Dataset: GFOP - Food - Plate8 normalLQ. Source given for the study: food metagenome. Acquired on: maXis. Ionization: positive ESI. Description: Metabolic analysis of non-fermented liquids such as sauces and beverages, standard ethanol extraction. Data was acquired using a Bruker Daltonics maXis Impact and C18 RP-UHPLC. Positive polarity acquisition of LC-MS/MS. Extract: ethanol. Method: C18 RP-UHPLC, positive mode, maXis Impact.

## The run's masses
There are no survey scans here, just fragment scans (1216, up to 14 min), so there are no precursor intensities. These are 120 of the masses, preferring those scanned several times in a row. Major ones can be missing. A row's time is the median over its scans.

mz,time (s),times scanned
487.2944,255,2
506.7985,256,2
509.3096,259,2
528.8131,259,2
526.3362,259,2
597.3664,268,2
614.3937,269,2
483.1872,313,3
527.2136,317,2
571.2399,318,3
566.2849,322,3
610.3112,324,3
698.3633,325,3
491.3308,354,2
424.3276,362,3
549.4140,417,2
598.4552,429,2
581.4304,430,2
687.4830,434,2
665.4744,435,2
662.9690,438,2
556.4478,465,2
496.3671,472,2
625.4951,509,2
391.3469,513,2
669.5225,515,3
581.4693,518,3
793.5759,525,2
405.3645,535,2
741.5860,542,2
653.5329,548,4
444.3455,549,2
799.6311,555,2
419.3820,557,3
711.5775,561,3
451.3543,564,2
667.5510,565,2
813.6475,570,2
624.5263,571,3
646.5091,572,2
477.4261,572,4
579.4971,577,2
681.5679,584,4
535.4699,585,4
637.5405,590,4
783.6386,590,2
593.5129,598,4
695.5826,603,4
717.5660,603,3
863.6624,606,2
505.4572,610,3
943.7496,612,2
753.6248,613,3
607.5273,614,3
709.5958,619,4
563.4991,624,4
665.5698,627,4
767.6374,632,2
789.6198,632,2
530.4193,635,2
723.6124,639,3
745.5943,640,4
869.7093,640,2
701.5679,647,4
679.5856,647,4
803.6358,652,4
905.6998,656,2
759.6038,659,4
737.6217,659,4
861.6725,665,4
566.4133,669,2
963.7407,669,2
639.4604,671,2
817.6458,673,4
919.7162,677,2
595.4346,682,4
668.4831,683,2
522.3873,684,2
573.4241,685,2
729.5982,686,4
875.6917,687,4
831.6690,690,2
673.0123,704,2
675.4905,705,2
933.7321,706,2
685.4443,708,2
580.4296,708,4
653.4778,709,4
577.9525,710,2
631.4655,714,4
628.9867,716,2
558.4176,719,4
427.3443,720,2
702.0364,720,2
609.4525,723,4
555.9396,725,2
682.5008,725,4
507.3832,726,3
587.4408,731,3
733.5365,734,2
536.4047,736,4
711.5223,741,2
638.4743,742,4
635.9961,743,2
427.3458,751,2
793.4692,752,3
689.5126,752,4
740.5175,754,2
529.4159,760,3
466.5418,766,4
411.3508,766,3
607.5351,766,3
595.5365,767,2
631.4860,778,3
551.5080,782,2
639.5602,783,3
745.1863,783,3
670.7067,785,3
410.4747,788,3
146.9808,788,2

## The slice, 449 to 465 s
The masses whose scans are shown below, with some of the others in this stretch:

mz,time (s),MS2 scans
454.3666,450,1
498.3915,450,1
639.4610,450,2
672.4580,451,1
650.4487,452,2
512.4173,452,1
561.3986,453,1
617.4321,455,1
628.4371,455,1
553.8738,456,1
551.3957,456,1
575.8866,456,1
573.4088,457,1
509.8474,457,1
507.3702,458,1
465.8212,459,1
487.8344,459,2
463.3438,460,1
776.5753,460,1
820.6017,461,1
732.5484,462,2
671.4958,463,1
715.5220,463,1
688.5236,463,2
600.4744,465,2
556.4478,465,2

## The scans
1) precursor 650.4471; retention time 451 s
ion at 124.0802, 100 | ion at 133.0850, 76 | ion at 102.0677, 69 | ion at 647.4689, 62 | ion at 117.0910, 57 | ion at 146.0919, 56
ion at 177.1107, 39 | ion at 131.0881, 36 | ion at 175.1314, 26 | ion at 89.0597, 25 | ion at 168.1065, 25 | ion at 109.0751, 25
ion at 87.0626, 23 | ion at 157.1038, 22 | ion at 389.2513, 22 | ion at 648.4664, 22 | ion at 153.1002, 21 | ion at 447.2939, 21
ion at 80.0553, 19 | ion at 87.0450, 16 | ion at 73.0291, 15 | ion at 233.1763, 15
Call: Low-mass fragments fit 117.0910 C6H13O2+, 89.0597 C4H9O2+. Commonly read as 89.0597 (polyethylene glycol unit), though other structures fit.

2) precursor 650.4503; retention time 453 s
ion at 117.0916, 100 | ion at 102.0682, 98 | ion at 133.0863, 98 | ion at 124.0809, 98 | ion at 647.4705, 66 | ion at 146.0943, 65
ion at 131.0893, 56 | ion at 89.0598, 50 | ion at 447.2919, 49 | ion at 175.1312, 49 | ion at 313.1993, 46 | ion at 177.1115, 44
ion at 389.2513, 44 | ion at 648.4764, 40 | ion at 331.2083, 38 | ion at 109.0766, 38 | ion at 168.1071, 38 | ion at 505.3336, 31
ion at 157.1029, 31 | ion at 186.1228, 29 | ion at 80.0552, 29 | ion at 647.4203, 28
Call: Low-mass fragments fit 117.0916 C6H13O2+, 109.0766 C6H9N2+, 89.0598 C4H9O2+. Commonly read as 89.0598 (polyethylene glycol unit), though other structures fit.

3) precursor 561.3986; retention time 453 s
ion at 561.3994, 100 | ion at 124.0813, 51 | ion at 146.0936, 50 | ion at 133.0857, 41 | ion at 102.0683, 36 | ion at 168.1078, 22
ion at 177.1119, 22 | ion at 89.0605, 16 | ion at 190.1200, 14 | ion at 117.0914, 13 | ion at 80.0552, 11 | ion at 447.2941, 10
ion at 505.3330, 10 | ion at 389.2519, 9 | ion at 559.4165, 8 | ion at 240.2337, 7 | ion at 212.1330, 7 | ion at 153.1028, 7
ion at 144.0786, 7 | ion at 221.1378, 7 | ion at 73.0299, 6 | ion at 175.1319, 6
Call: Low-mass fragments fit 153.1028 C8H13N2O+, 117.0914 C6H13O2+.

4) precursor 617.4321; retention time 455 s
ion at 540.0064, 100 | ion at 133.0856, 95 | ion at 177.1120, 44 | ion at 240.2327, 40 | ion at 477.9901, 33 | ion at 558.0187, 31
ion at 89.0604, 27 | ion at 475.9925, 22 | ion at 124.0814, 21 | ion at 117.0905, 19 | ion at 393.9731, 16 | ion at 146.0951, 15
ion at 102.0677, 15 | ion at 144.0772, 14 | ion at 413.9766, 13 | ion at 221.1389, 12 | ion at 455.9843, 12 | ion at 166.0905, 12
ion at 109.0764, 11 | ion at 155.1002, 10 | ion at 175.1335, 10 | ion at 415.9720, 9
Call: Low-mass fragments fit 144.0772 C5H10N3O2+, 109.0764 C6H9N2+.

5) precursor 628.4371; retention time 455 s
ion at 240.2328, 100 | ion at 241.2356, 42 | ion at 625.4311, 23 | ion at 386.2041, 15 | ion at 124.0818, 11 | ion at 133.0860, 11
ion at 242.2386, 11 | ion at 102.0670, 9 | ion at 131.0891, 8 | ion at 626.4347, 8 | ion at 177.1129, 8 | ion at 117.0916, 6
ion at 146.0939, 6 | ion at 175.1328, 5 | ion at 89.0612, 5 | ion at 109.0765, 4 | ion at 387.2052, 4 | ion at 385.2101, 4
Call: Low-mass fragments fit 117.0916 C6H13O2+.

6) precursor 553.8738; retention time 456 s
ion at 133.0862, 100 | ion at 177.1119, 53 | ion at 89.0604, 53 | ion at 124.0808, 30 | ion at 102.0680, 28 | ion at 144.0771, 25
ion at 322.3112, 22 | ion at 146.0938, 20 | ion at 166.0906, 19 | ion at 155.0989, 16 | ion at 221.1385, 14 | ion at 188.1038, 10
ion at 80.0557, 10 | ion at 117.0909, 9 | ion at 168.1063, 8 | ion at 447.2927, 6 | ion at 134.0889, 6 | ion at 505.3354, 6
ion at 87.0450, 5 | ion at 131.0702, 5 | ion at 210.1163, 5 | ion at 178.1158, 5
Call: Low-mass fragments fit 144.0771 C5H10N3O2+, 131.0702 C6H11O3+, 117.0909 C6H13O2+.

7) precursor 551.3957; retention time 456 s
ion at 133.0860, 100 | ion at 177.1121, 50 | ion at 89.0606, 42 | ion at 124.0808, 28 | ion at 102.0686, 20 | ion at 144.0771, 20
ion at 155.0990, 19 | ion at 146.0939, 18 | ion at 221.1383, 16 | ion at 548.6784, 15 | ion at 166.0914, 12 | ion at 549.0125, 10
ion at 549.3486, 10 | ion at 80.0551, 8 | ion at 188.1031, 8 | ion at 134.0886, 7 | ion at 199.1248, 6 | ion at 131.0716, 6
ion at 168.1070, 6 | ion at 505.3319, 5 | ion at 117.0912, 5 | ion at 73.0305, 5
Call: Low-mass fragments fit 144.0771 C5H10N3O2+.

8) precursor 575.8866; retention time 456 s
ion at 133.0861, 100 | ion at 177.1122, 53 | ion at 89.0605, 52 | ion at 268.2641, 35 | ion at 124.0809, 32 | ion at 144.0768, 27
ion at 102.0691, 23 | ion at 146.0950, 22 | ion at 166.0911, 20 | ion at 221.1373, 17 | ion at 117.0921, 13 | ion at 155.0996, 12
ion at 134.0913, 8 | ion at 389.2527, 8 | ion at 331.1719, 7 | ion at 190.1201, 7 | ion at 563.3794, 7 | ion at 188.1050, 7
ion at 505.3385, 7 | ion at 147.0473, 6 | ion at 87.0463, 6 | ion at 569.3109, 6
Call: Low-mass fragments fit 144.0768 C5H10N3O2+.

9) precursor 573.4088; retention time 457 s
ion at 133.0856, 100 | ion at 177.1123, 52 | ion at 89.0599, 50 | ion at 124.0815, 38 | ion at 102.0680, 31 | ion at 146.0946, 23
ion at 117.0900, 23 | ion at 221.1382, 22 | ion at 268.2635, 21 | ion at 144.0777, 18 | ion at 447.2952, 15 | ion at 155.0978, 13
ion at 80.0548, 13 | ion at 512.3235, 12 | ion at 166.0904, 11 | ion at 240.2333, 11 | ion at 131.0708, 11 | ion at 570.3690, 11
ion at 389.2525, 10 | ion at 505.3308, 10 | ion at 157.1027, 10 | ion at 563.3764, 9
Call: Low-mass fragments fit 131.0708 C6H11O3+, 89.0599 C4H9O2+. Commonly read as 89.0599 (polyethylene glycol unit), though other structures fit.

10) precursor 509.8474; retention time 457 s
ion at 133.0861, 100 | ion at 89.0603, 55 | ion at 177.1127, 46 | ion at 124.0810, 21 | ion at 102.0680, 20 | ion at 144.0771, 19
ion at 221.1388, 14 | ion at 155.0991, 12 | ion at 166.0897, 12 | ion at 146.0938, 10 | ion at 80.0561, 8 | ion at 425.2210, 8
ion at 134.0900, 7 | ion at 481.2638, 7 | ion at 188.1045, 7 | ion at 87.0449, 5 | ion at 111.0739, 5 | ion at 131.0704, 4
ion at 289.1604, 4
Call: Low-mass fragments fit 144.0771 C5H10N3O2+, 89.0603 C4H9O2+. Commonly read as 89.0603 (polyethylene glycol unit), though other structures fit.

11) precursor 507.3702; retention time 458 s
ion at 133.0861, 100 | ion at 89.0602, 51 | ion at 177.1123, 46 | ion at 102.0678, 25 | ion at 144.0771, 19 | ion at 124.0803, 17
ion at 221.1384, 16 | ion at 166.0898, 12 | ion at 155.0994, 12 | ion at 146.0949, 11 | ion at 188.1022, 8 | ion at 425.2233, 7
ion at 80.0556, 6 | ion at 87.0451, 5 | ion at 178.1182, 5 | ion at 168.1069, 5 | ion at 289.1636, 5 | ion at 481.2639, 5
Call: Low-mass fragments fit 144.0771 C5H10N3O2+, 89.0602 C4H9O2+. Commonly read as 89.0602 (polyethylene glycol unit), though other structures fit.

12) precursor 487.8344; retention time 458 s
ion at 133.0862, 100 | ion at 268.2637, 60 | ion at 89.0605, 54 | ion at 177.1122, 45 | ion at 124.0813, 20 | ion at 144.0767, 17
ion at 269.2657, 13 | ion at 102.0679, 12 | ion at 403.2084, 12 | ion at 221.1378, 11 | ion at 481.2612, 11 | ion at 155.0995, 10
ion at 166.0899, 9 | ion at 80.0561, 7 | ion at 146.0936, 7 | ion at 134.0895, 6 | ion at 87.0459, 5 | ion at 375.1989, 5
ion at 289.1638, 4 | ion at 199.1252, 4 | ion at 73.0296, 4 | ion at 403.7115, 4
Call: Low-mass fragments fit 144.0767 C5H10N3O2+.

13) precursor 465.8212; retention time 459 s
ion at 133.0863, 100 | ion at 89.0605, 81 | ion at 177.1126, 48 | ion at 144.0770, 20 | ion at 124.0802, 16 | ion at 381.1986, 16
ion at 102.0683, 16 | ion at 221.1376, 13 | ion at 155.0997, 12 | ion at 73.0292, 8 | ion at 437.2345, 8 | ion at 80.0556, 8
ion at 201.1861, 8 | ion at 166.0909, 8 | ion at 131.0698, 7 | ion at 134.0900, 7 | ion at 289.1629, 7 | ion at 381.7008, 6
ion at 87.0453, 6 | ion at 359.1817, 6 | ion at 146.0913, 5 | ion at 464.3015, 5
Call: Low-mass fragments fit 144.0770 C5H10N3O2+.

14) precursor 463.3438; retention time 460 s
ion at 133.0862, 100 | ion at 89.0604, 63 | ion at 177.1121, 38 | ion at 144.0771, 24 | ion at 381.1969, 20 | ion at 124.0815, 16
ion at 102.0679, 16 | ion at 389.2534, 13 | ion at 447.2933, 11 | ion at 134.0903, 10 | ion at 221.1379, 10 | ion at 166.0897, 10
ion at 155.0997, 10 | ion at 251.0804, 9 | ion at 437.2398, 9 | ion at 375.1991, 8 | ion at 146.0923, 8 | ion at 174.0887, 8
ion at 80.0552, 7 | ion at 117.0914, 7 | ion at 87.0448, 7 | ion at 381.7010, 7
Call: Low-mass fragments fit 146.0923 C5H12N3O2+, 144.0771 C5H10N3O2+, 117.0914 C6H13O2+, 89.0604 C4H9O2+. Commonly read as 89.0604 (polyethylene glycol unit), though other structures fit.

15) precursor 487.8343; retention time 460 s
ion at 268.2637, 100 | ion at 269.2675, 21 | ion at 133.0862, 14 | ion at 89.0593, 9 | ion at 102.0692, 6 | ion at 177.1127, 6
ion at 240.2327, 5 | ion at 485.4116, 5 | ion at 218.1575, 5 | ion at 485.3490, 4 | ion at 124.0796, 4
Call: Low-mass fragments fit 89.0593 C4H9O2+.

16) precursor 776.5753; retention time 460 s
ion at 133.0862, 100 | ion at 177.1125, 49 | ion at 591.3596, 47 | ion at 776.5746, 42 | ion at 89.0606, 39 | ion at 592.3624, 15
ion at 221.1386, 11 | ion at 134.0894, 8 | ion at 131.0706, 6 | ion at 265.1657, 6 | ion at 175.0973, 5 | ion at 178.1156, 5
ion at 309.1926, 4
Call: Fragments: 591.3596 C26H55O14+, 265.1657 C12H25O6+, 131.0706 C6H11O3+, 89.0606 C4H9O2+. Best ion formula, uncertain: C38H82NO14+. Likely class: Organooxygen compounds.
Candidates for C38H78O14 [M+NH4]+, with the chance of each: 42% CCCCCCCCCCCCOCCOCCOCCOCCOCCOCCOCCOCCOCCOCCOCCOCCOCCO; 58% other

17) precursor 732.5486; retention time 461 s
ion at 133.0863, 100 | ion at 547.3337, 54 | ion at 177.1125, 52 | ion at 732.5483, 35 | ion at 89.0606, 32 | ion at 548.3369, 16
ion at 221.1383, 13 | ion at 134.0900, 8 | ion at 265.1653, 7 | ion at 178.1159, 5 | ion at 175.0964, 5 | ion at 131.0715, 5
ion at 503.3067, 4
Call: Fragments: 547.3337 C24H51O13+, 503.3067 C22H47O12+, 265.1653 C12H25O6+, 175.0964 C8H15O4+, 89.0606 C4H9O2+. Likely formula C36H74O13 ([M+NH4]+, ion C36H78NO13+). Likely class: Organooxygen compounds.
Candidates for C36H74O13 [M+NH4]+, with the chance of each: 24% CCCCCCCCCCCCOCCOCCOCCOCCOCCOCCOCCOCCOCCOCCOCCOCCO; 4% CCCCCCCCCCC(C)OCCOCCOCCOCCOCCOCCOCCOCCOCCOCCOCCOCCO (in silico); 72% other

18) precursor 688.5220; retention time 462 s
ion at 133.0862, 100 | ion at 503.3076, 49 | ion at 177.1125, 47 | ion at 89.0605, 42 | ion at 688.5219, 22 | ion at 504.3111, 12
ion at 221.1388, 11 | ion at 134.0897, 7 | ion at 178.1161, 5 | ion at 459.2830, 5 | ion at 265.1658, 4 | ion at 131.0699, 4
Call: Likely formula C34H70O12 ([M+NH4]+, ion C34H74NO12+). Likely class: Organooxygen compounds.
Candidates for C34H70O12 [M+NH4]+, with the chance of each: 36% CCCCCCCCCCCCOCCOCCOCCOCCOCCOCCOCCOCCOCCOCCOCCO; 4% CCCCCCCCCCC(C)OCCOCCOCCOCCOCCOCCOCCOCCOCCOCCOCCO (in silico); 60% other

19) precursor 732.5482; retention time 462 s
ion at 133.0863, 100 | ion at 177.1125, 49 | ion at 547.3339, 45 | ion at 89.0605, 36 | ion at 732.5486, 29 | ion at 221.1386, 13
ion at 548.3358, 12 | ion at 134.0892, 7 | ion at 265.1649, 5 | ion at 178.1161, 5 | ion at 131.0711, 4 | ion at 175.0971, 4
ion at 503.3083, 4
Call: Likely formula C36H74O13 ([M+NH4]+, ion C36H78NO13+). Likely class: Organooxygen compounds.
Candidates for C36H74O13 [M+NH4]+, with the chance of each: 24% CCCCCCCCCCCCOCCOCCOCCOCCOCCOCCOCCOCCOCCOCCOCCOCCO; 4% CCCCCCCCCCC(C)OCCOCCOCCOCCOCCOCCOCCOCCOCCOCCOCCOCCO (in silico); 72% other

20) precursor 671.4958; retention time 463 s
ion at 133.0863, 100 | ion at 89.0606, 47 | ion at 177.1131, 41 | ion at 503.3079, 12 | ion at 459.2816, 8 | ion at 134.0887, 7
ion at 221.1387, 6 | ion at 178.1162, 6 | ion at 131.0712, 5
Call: Comes out with scan 18, and together they fit one molecule, C34H70O12, as [M+NH4]+ there and [M+H]+ here. So this ion is probably C34H71O12+.
Candidates for C34H70O12 [M+H]+, with the chance of each: 21% CCCCCCCCCCCCOCCOCCOCCOCCOCCOCCOCCOCCOCCOCCOCCO; 79% other

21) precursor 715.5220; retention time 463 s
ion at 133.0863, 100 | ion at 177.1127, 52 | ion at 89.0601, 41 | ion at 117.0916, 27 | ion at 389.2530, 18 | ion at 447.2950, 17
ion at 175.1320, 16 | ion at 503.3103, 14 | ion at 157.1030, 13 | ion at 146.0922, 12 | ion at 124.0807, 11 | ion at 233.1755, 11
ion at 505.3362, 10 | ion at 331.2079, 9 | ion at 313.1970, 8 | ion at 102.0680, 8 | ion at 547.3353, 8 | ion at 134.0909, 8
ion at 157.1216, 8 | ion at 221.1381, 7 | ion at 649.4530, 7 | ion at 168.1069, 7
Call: Elutes with scan 17, and together they fit one molecule, C36H74O13, as [M+NH4]+ there and [M+H]+ here. The ion is then C36H75O13+.
Candidates for C36H74O13 [M+H]+, with the chance of each: 31% CCCCCCCCCCCCOCCOCCOCCOCCOCCOCCOCCOCCOCCOCCOCCOCCO; 69% other

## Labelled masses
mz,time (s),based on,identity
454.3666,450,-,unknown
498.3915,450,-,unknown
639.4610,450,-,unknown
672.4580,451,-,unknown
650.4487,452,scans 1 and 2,unknown
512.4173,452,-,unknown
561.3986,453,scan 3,unknown
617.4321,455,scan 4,unknown
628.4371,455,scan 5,unknown
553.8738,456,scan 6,unknown
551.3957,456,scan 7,unknown
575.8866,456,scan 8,unknown
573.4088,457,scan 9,unknown
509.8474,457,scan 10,unknown
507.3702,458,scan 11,unknown
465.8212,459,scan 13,unknown
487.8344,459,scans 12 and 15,unknown
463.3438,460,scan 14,unknown
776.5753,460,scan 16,tentatively C38H82NO14+
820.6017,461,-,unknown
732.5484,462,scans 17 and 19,probably C36H74O13 [M+NH4]+
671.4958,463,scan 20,probably C34H70O12 [M+H]+
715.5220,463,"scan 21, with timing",probably [M+H]+ of the molecule that gives 732.5484 (C36H74O13)
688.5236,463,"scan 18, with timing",probably [M+NH4]+ of the molecule that gives 671.4958 (C34H70O12)
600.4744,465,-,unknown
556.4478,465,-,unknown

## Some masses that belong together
- At 462 s, 2 masses probably come from one molecule, C36H74O13: 732.5484 [M+NH4]+ and 715.5220 [M+H]+.
- At 463 s, 2 masses probably come from one molecule, C34H70O12: 671.4958 [M+H]+ and 688.5236 [M+NH4]+.